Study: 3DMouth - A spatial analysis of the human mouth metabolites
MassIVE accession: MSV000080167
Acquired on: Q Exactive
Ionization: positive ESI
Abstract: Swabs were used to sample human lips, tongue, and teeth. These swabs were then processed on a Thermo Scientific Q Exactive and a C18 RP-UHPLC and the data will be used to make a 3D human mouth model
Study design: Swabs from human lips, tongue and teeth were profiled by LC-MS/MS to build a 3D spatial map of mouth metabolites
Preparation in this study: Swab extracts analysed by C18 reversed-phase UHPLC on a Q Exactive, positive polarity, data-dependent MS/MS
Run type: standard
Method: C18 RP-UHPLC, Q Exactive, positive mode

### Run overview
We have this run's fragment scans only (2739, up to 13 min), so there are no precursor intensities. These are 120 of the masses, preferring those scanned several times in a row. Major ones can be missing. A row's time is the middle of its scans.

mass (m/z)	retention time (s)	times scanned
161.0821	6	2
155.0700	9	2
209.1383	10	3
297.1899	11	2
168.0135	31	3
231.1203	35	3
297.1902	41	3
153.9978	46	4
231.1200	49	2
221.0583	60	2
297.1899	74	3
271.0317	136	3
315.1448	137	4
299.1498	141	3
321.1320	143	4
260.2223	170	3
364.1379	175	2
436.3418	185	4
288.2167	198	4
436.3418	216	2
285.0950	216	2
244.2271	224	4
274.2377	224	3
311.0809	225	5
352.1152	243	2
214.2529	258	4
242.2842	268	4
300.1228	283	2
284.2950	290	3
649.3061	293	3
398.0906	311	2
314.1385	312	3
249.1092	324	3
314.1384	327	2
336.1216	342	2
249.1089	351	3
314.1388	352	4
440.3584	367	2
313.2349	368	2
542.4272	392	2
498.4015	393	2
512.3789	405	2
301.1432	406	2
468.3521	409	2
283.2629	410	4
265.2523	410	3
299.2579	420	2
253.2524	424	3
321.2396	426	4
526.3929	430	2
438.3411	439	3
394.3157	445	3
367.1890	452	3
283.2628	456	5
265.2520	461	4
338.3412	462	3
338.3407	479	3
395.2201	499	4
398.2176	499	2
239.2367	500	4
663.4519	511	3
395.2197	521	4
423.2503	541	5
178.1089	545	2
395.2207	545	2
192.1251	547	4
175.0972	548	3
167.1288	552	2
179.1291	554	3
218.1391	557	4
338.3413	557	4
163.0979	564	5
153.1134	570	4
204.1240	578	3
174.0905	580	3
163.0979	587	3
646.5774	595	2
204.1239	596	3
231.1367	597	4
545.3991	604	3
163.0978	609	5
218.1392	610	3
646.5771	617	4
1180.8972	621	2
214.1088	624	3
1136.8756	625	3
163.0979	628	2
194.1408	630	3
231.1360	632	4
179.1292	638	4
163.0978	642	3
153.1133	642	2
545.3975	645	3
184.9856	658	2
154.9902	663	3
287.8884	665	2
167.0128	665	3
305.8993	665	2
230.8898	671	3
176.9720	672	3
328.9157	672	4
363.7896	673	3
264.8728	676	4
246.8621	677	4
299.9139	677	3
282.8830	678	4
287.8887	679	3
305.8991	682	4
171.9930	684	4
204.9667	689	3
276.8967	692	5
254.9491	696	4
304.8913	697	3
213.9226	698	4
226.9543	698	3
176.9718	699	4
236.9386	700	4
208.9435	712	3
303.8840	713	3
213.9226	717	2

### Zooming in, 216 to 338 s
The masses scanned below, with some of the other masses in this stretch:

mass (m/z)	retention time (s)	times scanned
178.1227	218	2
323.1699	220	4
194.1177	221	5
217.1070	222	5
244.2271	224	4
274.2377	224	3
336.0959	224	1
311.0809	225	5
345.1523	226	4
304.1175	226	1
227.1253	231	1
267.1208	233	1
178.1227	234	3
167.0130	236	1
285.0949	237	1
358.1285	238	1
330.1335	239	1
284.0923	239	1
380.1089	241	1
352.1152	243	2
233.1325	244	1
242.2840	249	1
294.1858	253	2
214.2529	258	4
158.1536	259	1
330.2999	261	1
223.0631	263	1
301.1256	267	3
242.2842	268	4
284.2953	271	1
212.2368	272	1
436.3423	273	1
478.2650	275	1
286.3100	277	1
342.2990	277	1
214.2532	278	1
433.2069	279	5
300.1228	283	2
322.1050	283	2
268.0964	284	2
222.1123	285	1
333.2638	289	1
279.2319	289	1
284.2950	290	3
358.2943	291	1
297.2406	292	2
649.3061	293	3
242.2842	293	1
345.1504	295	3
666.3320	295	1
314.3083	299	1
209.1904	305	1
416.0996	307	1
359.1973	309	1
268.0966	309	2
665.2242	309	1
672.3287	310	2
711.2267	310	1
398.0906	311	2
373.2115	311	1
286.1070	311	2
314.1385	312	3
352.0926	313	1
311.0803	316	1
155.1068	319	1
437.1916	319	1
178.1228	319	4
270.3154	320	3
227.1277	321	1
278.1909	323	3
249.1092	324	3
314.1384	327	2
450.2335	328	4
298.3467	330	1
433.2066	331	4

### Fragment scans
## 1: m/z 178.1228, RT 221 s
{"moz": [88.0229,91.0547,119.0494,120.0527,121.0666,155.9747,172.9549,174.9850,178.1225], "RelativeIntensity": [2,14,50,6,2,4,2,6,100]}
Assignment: The ion is C11H16NO+. Estimated probability 1.00.
Assigned peaks:
  91.0547 C7H7+ loss of C4H9NO
  119.0494 C8H7O+ loss of C3H9N
  178.1225 C11H16NO+ (precursor)

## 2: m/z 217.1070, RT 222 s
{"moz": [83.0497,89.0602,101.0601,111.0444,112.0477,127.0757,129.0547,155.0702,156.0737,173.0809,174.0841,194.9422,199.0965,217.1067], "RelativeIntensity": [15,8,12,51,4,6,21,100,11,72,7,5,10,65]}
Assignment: The ion is C10H17O5+. Estimated probability 0.99.
Assigned peaks:
  83.0497 C5H7O+
  89.0602 C4H9O2+
  101.0601 C5H9O2+
  111.0444 C6H7O2+
  127.0757 C7H11O2+ loss of C3H6O3
  129.0547 C6H9O3+ loss of C4H8O2
  155.0702 C8H11O3+ loss of C2H6O2
  173.0809 C8H13O4+ loss of C2H4O
  199.0965 C10H15O4+ loss of H2O
  217.1067 C10H17O5+ (precursor)

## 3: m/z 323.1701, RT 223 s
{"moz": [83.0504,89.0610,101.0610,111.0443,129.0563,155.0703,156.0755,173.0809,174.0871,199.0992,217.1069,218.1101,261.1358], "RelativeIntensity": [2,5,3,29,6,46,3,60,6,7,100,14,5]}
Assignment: The ion is C14H27O8+. Estimated probability 0.98. Likely class: Fatty Acyls.
Assigned peaks:
  89.0610 C4H9O2+
  111.0443 C6H7O2+
  129.0563 C6H9O3+
  155.0703 C8H11O3+
  173.0809 C8H13O4+
  217.1069 C10H17O5+
  261.1358 C12H21O6+ loss of C2H6O2

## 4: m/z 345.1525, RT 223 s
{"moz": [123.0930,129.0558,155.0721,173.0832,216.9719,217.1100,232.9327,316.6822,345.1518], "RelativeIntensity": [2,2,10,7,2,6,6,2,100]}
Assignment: The ion is C14H26NaO8+. Estimated probability 0.96. Likely class: Fatty Acyls. This ion alone may not settle the call.
Assigned peaks:
  129.0558 C6H9O3+
  155.0721 C8H11O3+
  173.0832 C8H13O4+
  217.1100 C10H17O5+
  345.1518 C14H26NaO8+ (precursor)

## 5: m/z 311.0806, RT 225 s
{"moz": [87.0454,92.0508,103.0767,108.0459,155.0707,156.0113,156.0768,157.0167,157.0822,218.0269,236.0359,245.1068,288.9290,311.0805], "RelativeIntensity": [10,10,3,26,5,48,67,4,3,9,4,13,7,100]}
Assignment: Neutral formula C12H14N4O4S ([M+H]+); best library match Sulfadimethoxine, SMILES COc1cc(NS(=O)(=O)c2ccc(N)cc2)nc(OC)n1. Alternative with the same formula: Sulfadoxine (COc1ncnc(NS(=O)(=O)c2ccc(N)cc2)c1OC). Belongs to Benzenoids > Benzene and substituted derivatives.
Assigned peaks:
  92.0508 C6H6N+
  108.0459 C6H6NO+
  155.0707 C8H11O3+
  156.0113 C6H6NO2S+
  156.0768 C6H10N3O2+
  218.0269 C11H8NO2S+ loss of CH7N3O2
  236.0359 C11H10NO3S+ loss of CH5N3O
  245.1068 C12H13N4O2+ loss of H2O2S
  311.0805 C12H15N4O4S+ (precursor)

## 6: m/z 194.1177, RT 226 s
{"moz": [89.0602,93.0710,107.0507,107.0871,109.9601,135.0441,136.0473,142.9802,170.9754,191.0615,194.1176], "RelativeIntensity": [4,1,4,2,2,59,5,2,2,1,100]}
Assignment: The ion is C11H16NO2+. Estimated probability 0.99.
Assigned peaks:
  107.0507 C7H7O+ loss of C4H9NO
  135.0441 C8H7O2+ loss of C3H9N
  194.1176 C11H16NO2+ (precursor)

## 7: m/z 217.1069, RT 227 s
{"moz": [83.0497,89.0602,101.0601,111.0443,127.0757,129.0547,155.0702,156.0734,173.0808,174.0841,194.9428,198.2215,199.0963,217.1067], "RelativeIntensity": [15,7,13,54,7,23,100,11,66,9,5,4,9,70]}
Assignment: The ion is C10H17O5+. Estimated probability 0.99.
Assigned peaks:
  83.0497 C5H7O+
  89.0602 C4H9O2+
  101.0601 C5H9O2+
  111.0443 C6H7O2+
  127.0757 C7H11O2+ loss of C3H6O3
  129.0547 C6H9O3+ loss of C4H8O2
  155.0702 C8H11O3+ loss of C2H6O2
  173.0808 C8H13O4+ loss of C2H4O
  199.0963 C10H15O4+ loss of H2O
  217.1067 C10H17O5+ (precursor)

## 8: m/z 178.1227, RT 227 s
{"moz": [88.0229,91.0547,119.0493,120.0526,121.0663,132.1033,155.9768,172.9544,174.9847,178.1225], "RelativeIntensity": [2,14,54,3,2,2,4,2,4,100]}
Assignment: The ion is C11H16NO+. Estimated probability 1.00.
Assigned peaks:
  91.0547 C7H7+ loss of C4H9NO
  119.0493 C8H7O+ loss of C3H9N
  121.0663 C8H9O+ loss of C3H7N
  178.1225 C11H16NO+ (precursor)

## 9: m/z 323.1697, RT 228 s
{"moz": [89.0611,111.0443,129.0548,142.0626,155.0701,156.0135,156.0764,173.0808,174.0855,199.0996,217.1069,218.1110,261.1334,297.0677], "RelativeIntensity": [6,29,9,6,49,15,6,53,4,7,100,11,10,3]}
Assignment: The ion is C14H27O8+. Estimated probability 0.98. Likely class: Fatty Acyls.
Assigned peaks:
  89.0611 C4H9O2+
  111.0443 C6H7O2+
  129.0548 C6H9O3+
  155.0701 C8H11O3+
  173.0808 C8H13O4+
  217.1069 C10H17O5+
  261.1334 C12H21O6+ loss of C2H6O2

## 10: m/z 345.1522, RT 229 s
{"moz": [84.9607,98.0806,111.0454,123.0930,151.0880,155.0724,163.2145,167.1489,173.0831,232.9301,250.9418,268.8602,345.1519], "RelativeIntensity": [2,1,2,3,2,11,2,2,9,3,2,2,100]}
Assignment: The ion is C14H26NaO8+. Estimated probability 0.96. Likely class: Fatty Acyls. This ion alone may not settle the call.
Assigned peaks:
  111.0454 C6H7O2+
  155.0724 C8H11O3+
  173.0831 C8H13O4+
  345.1519 C14H26NaO8+ (precursor)

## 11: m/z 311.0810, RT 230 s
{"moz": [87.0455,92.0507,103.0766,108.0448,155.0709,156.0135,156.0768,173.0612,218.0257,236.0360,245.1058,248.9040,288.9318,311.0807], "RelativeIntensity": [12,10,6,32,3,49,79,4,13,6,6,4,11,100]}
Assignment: Sulfadimethoxine, C12H14N4O4S, [M+H]+, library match (level 2). SMILES COc1cc(NS(=O)(=O)c2ccc(N)cc2)nc(OC)n1. Class: Benzenoids > Benzene and substituted derivatives.
Assigned peaks:
  92.0507 C6H6N+ (*c1ccc(N)cc1)
  108.0448 C6H6NO+
  155.0709 C8H11O3+
  156.0135 C6H6NO2S+ (*S(=O)(=O)c1ccc(N)cc1)
  156.0768 C6H10N3O2+ (*Nc1cc(OC)nc(OC)n1)
  236.0360 C11H10NO3S+ loss of CH5N3O
  245.1058 C12H13N4O2+ loss of H2O2S
  311.0807 C12H15N4O4S+ (precursor)

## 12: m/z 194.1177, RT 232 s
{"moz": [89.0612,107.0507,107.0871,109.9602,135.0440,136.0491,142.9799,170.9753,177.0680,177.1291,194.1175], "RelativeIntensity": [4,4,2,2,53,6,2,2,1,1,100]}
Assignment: The ion is C11H16NO2+. Estimated probability 0.99.
Assigned peaks:
  107.0507 C7H7O+ loss of C4H9NO
  135.0440 C8H7O2+ loss of C3H9N
  194.1175 C11H16NO2+ (precursor)

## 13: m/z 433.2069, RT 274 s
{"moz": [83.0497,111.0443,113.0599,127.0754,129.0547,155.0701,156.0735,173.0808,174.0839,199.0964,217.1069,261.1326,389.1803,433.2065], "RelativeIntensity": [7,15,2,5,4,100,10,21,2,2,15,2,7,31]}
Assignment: [M+H]+ of C20H32O10; best candidate, uncertain: 1,4,7,14,17,20-hexaoxacyclohexacosane-8,13,21,26-tetrone, O=C1CCCCC(=O)OCCOCCOC(=O)CCCCC(=O)OCCOCCO1. Estimated probability 0.67. Likely class: Carboxylic acids and derivatives.
Ranked candidates for C20H32O10 [M+H]+:
  1,4,7,14,17,20-hexaoxacyclohexacosane-8,13,21,26-tetrone, O=C1CCCCC(=O)OCCOCCOC(=O)CCCCC(=O)OCCOCCO1, p=0.67
  not listed, p=0.33
Assigned peaks:
  83.0497 C5H7O+
  111.0443 C6H7O2+
  127.0754 C7H11O2+
  129.0547 C6H9O3+
  155.0701 C8H11O3+
  173.0808 C8H13O4+
  217.1069 C10H17O5+
  389.1803 C18H29O9+ loss of C2H4O
  433.2065 C20H33O10+ (precursor)

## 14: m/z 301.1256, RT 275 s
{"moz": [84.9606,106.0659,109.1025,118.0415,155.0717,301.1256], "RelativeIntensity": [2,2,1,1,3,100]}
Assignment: Best ion formula, uncertain: C17H18NO4+. What was isolated is the M+1 isotope of that ion. Estimated probability 0.64.

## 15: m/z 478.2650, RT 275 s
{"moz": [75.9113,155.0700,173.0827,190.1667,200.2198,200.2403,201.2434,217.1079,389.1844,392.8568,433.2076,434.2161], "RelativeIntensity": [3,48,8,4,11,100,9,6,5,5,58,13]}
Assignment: The ion is C22H40NO10+. This scan alone may not settle the call. Estimated probability 0.96.
Assigned peaks:
  155.0700 C8H11O3+
  173.0827 C8H13O4+
  200.2403 C13H30N+
  217.1079 C10H17O5+
  389.1844 C18H29O9+ loss of C4H11NO
  433.2076 C20H33O10+ loss of C2H7N

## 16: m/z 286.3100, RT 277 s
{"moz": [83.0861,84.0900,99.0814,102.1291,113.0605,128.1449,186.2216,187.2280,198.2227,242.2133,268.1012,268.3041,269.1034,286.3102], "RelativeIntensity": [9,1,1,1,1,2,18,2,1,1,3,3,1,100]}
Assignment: Best ion formula, uncertain: C18H40NO+. This scan alone may not settle the call. Estimated probability 0.75.
Assigned peaks:
  83.0861 C6H11+
  99.0814 C6H11O+
  102.1291 C6H16N+
  128.1449 C8H18N+
  186.2216 C12H28N+
  198.2227 C13H28N+ loss of C5H12O
  268.3041 C18H38N+ loss of H2O
  286.3102 C18H40NO+ (precursor)

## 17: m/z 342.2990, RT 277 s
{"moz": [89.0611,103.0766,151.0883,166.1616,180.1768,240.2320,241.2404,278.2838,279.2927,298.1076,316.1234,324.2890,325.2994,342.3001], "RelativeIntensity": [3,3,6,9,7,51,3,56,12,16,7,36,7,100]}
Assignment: C20H40NO3+; most likely C20H39NO3 as [M+H]+. No structure assigned. This scan alone may not settle the call. Estimated probability 0.75.
Assigned peaks:
  103.0766 C5H11O2+
  166.1616 C11H20N+
  180.1768 C12H22N+
  240.2320 C15H30NO+
  278.2838 C19H36N+ loss of CH2O2 + H2O
  324.2890 C20H38NO2+ loss of H2O
  342.3001 C20H40NO3+ (precursor)

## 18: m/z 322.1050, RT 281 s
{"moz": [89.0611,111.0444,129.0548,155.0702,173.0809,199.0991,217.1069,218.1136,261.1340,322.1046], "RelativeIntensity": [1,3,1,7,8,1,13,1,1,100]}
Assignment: C17H17NNaO4+; most likely C17H17NO4 as [M+Na]+. No structure assigned. This ion alone may not settle the call. Estimated probability 0.93.
Assigned peaks:
  111.0444 C6H7O2+
  129.0548 C6H9O3+
  322.1046 C17H17NNaO4+ (precursor)

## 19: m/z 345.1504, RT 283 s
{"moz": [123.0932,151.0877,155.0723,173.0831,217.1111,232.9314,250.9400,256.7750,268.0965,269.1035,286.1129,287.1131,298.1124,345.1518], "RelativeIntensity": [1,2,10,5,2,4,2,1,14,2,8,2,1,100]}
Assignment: The ion is C14H26NaO8+. This ion alone may not settle the call.

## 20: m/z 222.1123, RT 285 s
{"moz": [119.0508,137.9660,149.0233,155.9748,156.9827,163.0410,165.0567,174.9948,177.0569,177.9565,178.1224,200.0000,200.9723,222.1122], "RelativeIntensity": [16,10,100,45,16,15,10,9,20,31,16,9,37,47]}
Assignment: Best ion formula, uncertain: C12H16NO3+. Estimated probability 0.90.
Assigned peaks:
  119.0508 C8H7O+
  149.0233 C8H5O3+ loss of C4H11N
  163.0410 C9H7O3+ loss of C3H9N
  165.0567 C9H9O3+ loss of C3H7N
  177.0569 C10H9O3+ loss of C2H7N
  178.1224 C11H16NO+ loss of CO2
  222.1122 C12H16NO3+ (precursor)

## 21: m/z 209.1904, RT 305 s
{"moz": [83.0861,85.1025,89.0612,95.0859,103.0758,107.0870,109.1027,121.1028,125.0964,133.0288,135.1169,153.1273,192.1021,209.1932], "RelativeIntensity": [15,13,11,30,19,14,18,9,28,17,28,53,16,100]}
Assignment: The ion is C14H25O+. Estimated probability 1.00.
Assigned peaks:
  83.0861 C6H11+
  85.1025 C6H13+
  95.0859 C7H11+
  107.0870 C8H11+
  109.1027 C8H13+
  121.1028 C9H13+ loss of C5H12O
  125.0964 C8H13O+ loss of C6H12
  135.1169 C10H15+ loss of C4H10O
  153.1273 C10H17O+ loss of C4H8
  209.1932 C14H25O+ (precursor)

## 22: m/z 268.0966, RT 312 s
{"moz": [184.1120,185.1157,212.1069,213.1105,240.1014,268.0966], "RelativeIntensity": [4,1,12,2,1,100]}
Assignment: The ion is C16H14NO3+. Estimated probability 0.99. Likely class: Coumarins and derivatives.
Assigned peaks:
  184.1120 C13H14N+ loss of C3O3
  212.1069 C14H14NO+ loss of C2O2
  240.1014 C15H14NO2+ loss of CO
  268.0966 C16H14NO3+ (precursor)

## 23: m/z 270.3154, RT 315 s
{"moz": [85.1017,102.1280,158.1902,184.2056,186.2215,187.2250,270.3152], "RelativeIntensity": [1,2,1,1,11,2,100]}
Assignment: The ion is C18H40N+. Estimated probability 1.00. Likely class: Organonitrogen compounds.
Assigned peaks:
  85.1017 C6H13+
  102.1280 C6H16N+
  158.1902 C10H24N+
  184.2056 C12H26N+ loss of C6H14
  186.2215 C12H28N+ loss of C6H12
  270.3152 C18H40N+ (precursor)

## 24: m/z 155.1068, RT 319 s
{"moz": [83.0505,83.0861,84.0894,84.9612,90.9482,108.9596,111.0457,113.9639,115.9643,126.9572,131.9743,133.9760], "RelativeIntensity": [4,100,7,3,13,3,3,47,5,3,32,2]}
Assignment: The ion is C9H15O2+. Estimated probability 0.97.
Ranked candidates for C9H14O2 [M+H]+:
  [(E)-hex-3-enyl] prop-2-enoate, C=CC(=O)OCCC=CCC, p=0.21
  not listed, p=0.79
Assigned peaks:
  83.0861 C6H11+ loss of C3H4O2

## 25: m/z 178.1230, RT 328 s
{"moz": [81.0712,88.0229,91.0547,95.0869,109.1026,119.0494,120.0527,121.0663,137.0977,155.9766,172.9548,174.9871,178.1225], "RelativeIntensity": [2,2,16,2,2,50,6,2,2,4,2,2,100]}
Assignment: The ion is C11H16NO+. This scan alone may not settle the call. Estimated probability 0.98.
Assigned peaks:
  91.0547 C7H7+ loss of C4H9NO
  95.0869 C7H11+ loss of C4H5NO
  119.0494 C8H7O+ loss of C3H9N
  178.1225 C11H16NO+ (precursor)

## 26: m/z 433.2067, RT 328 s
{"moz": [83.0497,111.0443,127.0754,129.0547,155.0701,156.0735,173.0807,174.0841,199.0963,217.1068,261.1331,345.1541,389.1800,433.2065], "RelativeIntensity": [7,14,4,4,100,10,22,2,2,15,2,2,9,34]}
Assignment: [M+H]+ of C20H32O10; best candidate, uncertain: 1,4,7,14,17,20-hexaoxacyclohexacosane-8,13,21,26-tetrone, O=C1CCCCC(=O)OCCOCCOC(=O)CCCCC(=O)OCCOCCO1. Estimated probability 0.67. Likely class: Carboxylic acids and derivatives.
Ranked candidates for C20H32O10 [M+H]+:
  1,4,7,14,17,20-hexaoxacyclohexacosane-8,13,21,26-tetrone, O=C1CCCCC(=O)OCCOCCOC(=O)CCCCC(=O)OCCOCCO1, p=0.67
  not listed, p=0.33
Assigned peaks:
  83.0497 C5H7O+
  111.0443 C6H7O2+
  127.0754 C7H11O2+
  129.0547 C6H9O3+
  155.0701 C8H11O3+
  173.0807 C8H13O4+
  217.1068 C10H17O5+
  389.1800 C18H29O9+ loss of C2H4O
  433.2065 C20H33O10+ (precursor)

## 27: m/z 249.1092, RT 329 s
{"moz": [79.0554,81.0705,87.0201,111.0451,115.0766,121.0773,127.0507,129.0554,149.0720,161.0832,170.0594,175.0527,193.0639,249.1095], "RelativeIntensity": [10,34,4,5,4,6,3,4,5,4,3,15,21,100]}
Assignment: C12H18NaO4+; most likely C12H18O4 as [M+Na]+. No structure assigned. Estimated probability 0.86.
Assigned peaks:
  79.0554 C6H7+
  81.0705 C6H9+
  111.0451 C6H7O2+
  115.0766 C6H11O2+
  129.0554 C6H9O3+
  161.0832 C7H13O4+ loss of C5H5Na
  249.1095 C12H18NaO4+ (precursor)

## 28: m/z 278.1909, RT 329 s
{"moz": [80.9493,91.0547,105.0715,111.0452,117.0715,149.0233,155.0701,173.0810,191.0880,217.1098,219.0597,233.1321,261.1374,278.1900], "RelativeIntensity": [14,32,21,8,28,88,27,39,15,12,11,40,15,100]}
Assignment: The ion is C20H24N+.

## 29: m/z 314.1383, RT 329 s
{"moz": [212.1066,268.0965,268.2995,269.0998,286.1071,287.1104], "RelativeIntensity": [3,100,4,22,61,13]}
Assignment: [M+H]+ of C18H19NO4, probably Coumarin 314, CCOC(=O)c1cc2cc3c4c(c2oc1=O)CCCN4CCC3. Estimated probability 0.74.
Ranked candidates for C18H19NO4 [M+H]+:
  Coumarin 314, CCOC(=O)c1cc2cc3c4c(c2oc1=O)CCCN4CCC3, p=0.74
  not listed, p=0.26
Assigned peaks:
  268.0965 C16H14NO3+ loss of C2H6O
  286.1071 C16H16NO4+ loss of C2H4

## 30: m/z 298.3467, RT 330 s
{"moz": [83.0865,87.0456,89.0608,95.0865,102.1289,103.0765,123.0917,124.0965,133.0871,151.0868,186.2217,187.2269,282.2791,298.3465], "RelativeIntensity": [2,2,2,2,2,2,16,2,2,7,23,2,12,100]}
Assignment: The ion is C20H44N+. This scan alone may not settle the call.

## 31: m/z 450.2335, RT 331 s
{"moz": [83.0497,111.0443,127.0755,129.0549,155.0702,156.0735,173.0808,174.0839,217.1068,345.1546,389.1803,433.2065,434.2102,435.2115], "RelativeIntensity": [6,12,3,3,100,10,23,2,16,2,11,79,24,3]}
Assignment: [M+NH4]+ of C20H32O10, probably 1,4,7,14,17,20-hexaoxacyclohexacosane-8,13,21,26-tetrone, O=C1CCCCC(=O)OCCOCCOC(=O)CCCCC(=O)OCCOCCO1. Estimated probability 0.74.
Ranked candidates for C20H32O10 [M+NH4]+:
  1,4,7,14,17,20-hexaoxacyclohexacosane-8,13,21,26-tetrone, O=C1CCCCC(=O)OCCOCCOC(=O)CCCCC(=O)OCCOCCO1, p=0.74
  not listed, p=0.26
Assigned peaks:
  83.0497 C5H7O+
  111.0443 C6H7O2+
  155.0702 C8H11O3+
  173.0808 C8H13O4+
  217.1068 C10H17O5+
  389.1803 C18H29O9+ loss of C2H7NO
  433.2065 C20H33O10+ loss of NH3

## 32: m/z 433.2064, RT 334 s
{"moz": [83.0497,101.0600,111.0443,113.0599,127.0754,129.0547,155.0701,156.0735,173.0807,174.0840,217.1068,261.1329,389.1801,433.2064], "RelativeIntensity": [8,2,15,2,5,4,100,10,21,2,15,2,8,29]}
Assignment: [M+H]+ of C20H32O10; best candidate, uncertain: 1,4,7,14,17,20-hexaoxacyclohexacosane-8,13,21,26-tetrone, O=C1CCCCC(=O)OCCOCCOC(=O)CCCCC(=O)OCCOCCO1. Estimated probability 0.67. Likely class: Carboxylic acids and derivatives.
Ranked candidates for C20H32O10 [M+H]+:
  1,4,7,14,17,20-hexaoxacyclohexacosane-8,13,21,26-tetrone, O=C1CCCCC(=O)OCCOCCOC(=O)CCCCC(=O)OCCOCCO1, p=0.67
  not listed, p=0.33
Assigned peaks:
  83.0497 C5H7O+
  111.0443 C6H7O2+
  127.0754 C7H11O2+
  129.0547 C6H9O3+
  155.0701 C8H11O3+
  173.0807 C8H13O4+
  217.1068 C10H17O5+
  389.1801 C18H29O9+ loss of C2H4O
  433.2064 C20H33O10+ (precursor)

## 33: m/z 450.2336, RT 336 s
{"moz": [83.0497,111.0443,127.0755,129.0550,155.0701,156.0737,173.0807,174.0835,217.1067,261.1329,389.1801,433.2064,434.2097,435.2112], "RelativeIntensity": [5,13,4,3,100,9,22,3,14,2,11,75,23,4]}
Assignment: [M+NH4]+ of C20H32O10, probably 1,4,7,14,17,20-hexaoxacyclohexacosane-8,13,21,26-tetrone, O=C1CCCCC(=O)OCCOCCOC(=O)CCCCC(=O)OCCOCCO1. Estimated probability 0.74. Likely class: Carboxylic acids and derivatives.
Ranked candidates for C20H32O10 [M+NH4]+:
  1,4,7,14,17,20-hexaoxacyclohexacosane-8,13,21,26-tetrone, O=C1CCCCC(=O)OCCOCCOC(=O)CCCCC(=O)OCCOCCO1, p=0.74
  not listed, p=0.26
Assigned peaks:
  83.0497 C5H7O+
  111.0443 C6H7O2+
  155.0701 C8H11O3+
  173.0807 C8H13O4+
  217.1067 C10H17O5+
  389.1801 C18H29O9+ loss of C2H7NO
  433.2064 C20H33O10+ loss of NH3

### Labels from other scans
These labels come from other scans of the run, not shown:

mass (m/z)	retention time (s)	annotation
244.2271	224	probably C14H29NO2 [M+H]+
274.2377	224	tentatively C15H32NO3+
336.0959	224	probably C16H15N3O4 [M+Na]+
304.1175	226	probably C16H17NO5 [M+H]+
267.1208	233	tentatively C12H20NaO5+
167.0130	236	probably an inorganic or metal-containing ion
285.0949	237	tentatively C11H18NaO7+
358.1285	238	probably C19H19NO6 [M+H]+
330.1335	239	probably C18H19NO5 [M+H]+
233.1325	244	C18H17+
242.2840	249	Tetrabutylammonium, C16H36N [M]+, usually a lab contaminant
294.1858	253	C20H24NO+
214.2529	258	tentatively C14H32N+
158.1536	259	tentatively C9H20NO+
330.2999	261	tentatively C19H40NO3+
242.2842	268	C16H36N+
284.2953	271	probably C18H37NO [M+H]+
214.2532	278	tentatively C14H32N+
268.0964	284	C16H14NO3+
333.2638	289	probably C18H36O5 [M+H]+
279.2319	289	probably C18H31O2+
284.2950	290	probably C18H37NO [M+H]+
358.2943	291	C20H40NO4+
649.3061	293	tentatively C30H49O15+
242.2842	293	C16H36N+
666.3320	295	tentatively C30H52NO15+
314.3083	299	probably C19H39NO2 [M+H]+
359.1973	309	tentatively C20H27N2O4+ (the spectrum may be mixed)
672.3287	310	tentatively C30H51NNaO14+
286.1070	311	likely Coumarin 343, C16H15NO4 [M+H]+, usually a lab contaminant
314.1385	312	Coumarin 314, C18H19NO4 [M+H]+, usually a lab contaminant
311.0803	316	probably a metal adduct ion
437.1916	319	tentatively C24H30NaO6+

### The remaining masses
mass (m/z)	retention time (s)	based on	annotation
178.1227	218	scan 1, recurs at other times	C11H16NO+ (perhaps background, or a peak's tail)
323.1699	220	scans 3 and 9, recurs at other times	C14H27O8+ (perhaps background, or a peak's tail)
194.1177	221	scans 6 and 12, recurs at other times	C11H16NO2+ (perhaps background, or a peak's tail)
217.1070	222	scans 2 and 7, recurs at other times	C10H17O5+ (perhaps background, or a peak's tail)
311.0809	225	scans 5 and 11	putatively Sulfadimethoxine or an isomer, C12H14N4O4S [M+H]+, often an added standard
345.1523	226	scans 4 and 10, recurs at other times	probably C14H26NaO8+ (perhaps background, or a peak's tail)
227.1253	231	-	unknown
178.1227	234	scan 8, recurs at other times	C11H16NO+ (perhaps background, or a peak's tail)
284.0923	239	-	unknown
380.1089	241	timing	probably [M+Na]+ of the molecule that gives 358.1285 (C19H19NO6)
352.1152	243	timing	probably [M+Na]+ of the molecule that gives 330.1335 (C18H19NO5)
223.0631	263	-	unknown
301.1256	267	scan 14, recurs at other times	perhaps an isotope peak of C17H18NO4+ (perhaps background, or a peak's tail)
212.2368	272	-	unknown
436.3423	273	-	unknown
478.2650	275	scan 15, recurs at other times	probably C22H40NO10+ (perhaps background, or a peak's tail)
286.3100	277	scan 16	tentatively C18H40NO+
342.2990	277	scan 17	probably C20H39NO3 [M+H]+
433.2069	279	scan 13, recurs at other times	tentatively 1,4,7,14,17,20-hexaoxacyclohexacosane-8,13,21,26-tetrone, C20H32O10 [M+H]+, usually a lab contaminant (perhaps background, or a peak's tail)
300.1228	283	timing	probably [M+H]+ of the molecule that gives 322.1050 (C17H17NO4)
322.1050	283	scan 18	probably C17H17NO4 [M+Na]+
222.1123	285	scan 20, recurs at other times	tentatively C12H16NO3+ (perhaps background, or a peak's tail)
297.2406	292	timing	probably [M+H-2H2O]+ of the molecule that gives 333.2638 (C18H36O5)
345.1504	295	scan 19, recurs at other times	probably C14H26NaO8+ (perhaps background, or a peak's tail)
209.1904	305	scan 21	C14H25O+
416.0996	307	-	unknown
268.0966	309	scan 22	C16H14NO3+
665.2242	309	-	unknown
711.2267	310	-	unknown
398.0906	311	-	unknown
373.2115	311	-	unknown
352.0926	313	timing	probably [M+K]+ of the molecule that gives 314.1385 (Coumarin 314), usually a lab contaminant
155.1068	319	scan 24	C9H15O2+
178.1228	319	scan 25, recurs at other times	probably C11H16NO+ (perhaps background, or a peak's tail)
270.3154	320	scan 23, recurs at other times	C18H40N+ (perhaps background, or a peak's tail)
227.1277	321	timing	probably [M+H]+ of the molecule that gives 249.1092 (C12H18O4)
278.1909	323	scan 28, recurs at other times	probably C20H24N+ (perhaps background, or a peak's tail)
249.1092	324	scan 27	probably C12H18O4 [M+Na]+
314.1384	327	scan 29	likely Coumarin 314, C18H19NO4 [M+H]+, usually a lab contaminant
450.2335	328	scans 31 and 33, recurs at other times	likely 1,4,7,14,17,20-hexaoxacyclohexacosane-8,13,21,26-tetrone, C20H32O10 [M+NH4]+, usually a lab contaminant (perhaps background, or a peak's tail)
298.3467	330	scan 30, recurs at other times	probably C20H44N+ (perhaps background, or a peak's tail)
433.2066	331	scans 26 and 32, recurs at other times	tentatively 1,4,7,14,17,20-hexaoxacyclohexacosane-8,13,21,26-tetrone, C20H32O10 [M+H]+, usually a lab contaminant (perhaps background, or a peak's tail)

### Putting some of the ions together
- At 238 s, 2 masses probably come from one molecule, C19H19NO6: 358.1285 [M+H]+ and 380.1089 [M+Na]+.
- At 239 s, 2 masses probably come from one molecule, C18H19NO5: 330.1335 [M+H]+ and 352.1152 [M+Na]+.
- At 283 s, 2 masses probably come from one molecule, C17H17NO4: 322.1050 [M+Na]+ and 300.1228 [M+H]+.
- At 289 s, 2 masses probably come from one molecule, C18H36O5: 333.2638 [M+H]+ and 297.2406 [M+H-2H2O]+.
- At 312 s, 2 masses probably come from one molecule, Coumarin 314 (C18H19NO4), usually a lab contaminant: 314.1385 [M+H]+ and 352.0926 [M+K]+.
- At 324 s, 2 masses probably come from one molecule, C12H18O4: 249.1092 [M+Na]+ and 227.1277 [M+H]+.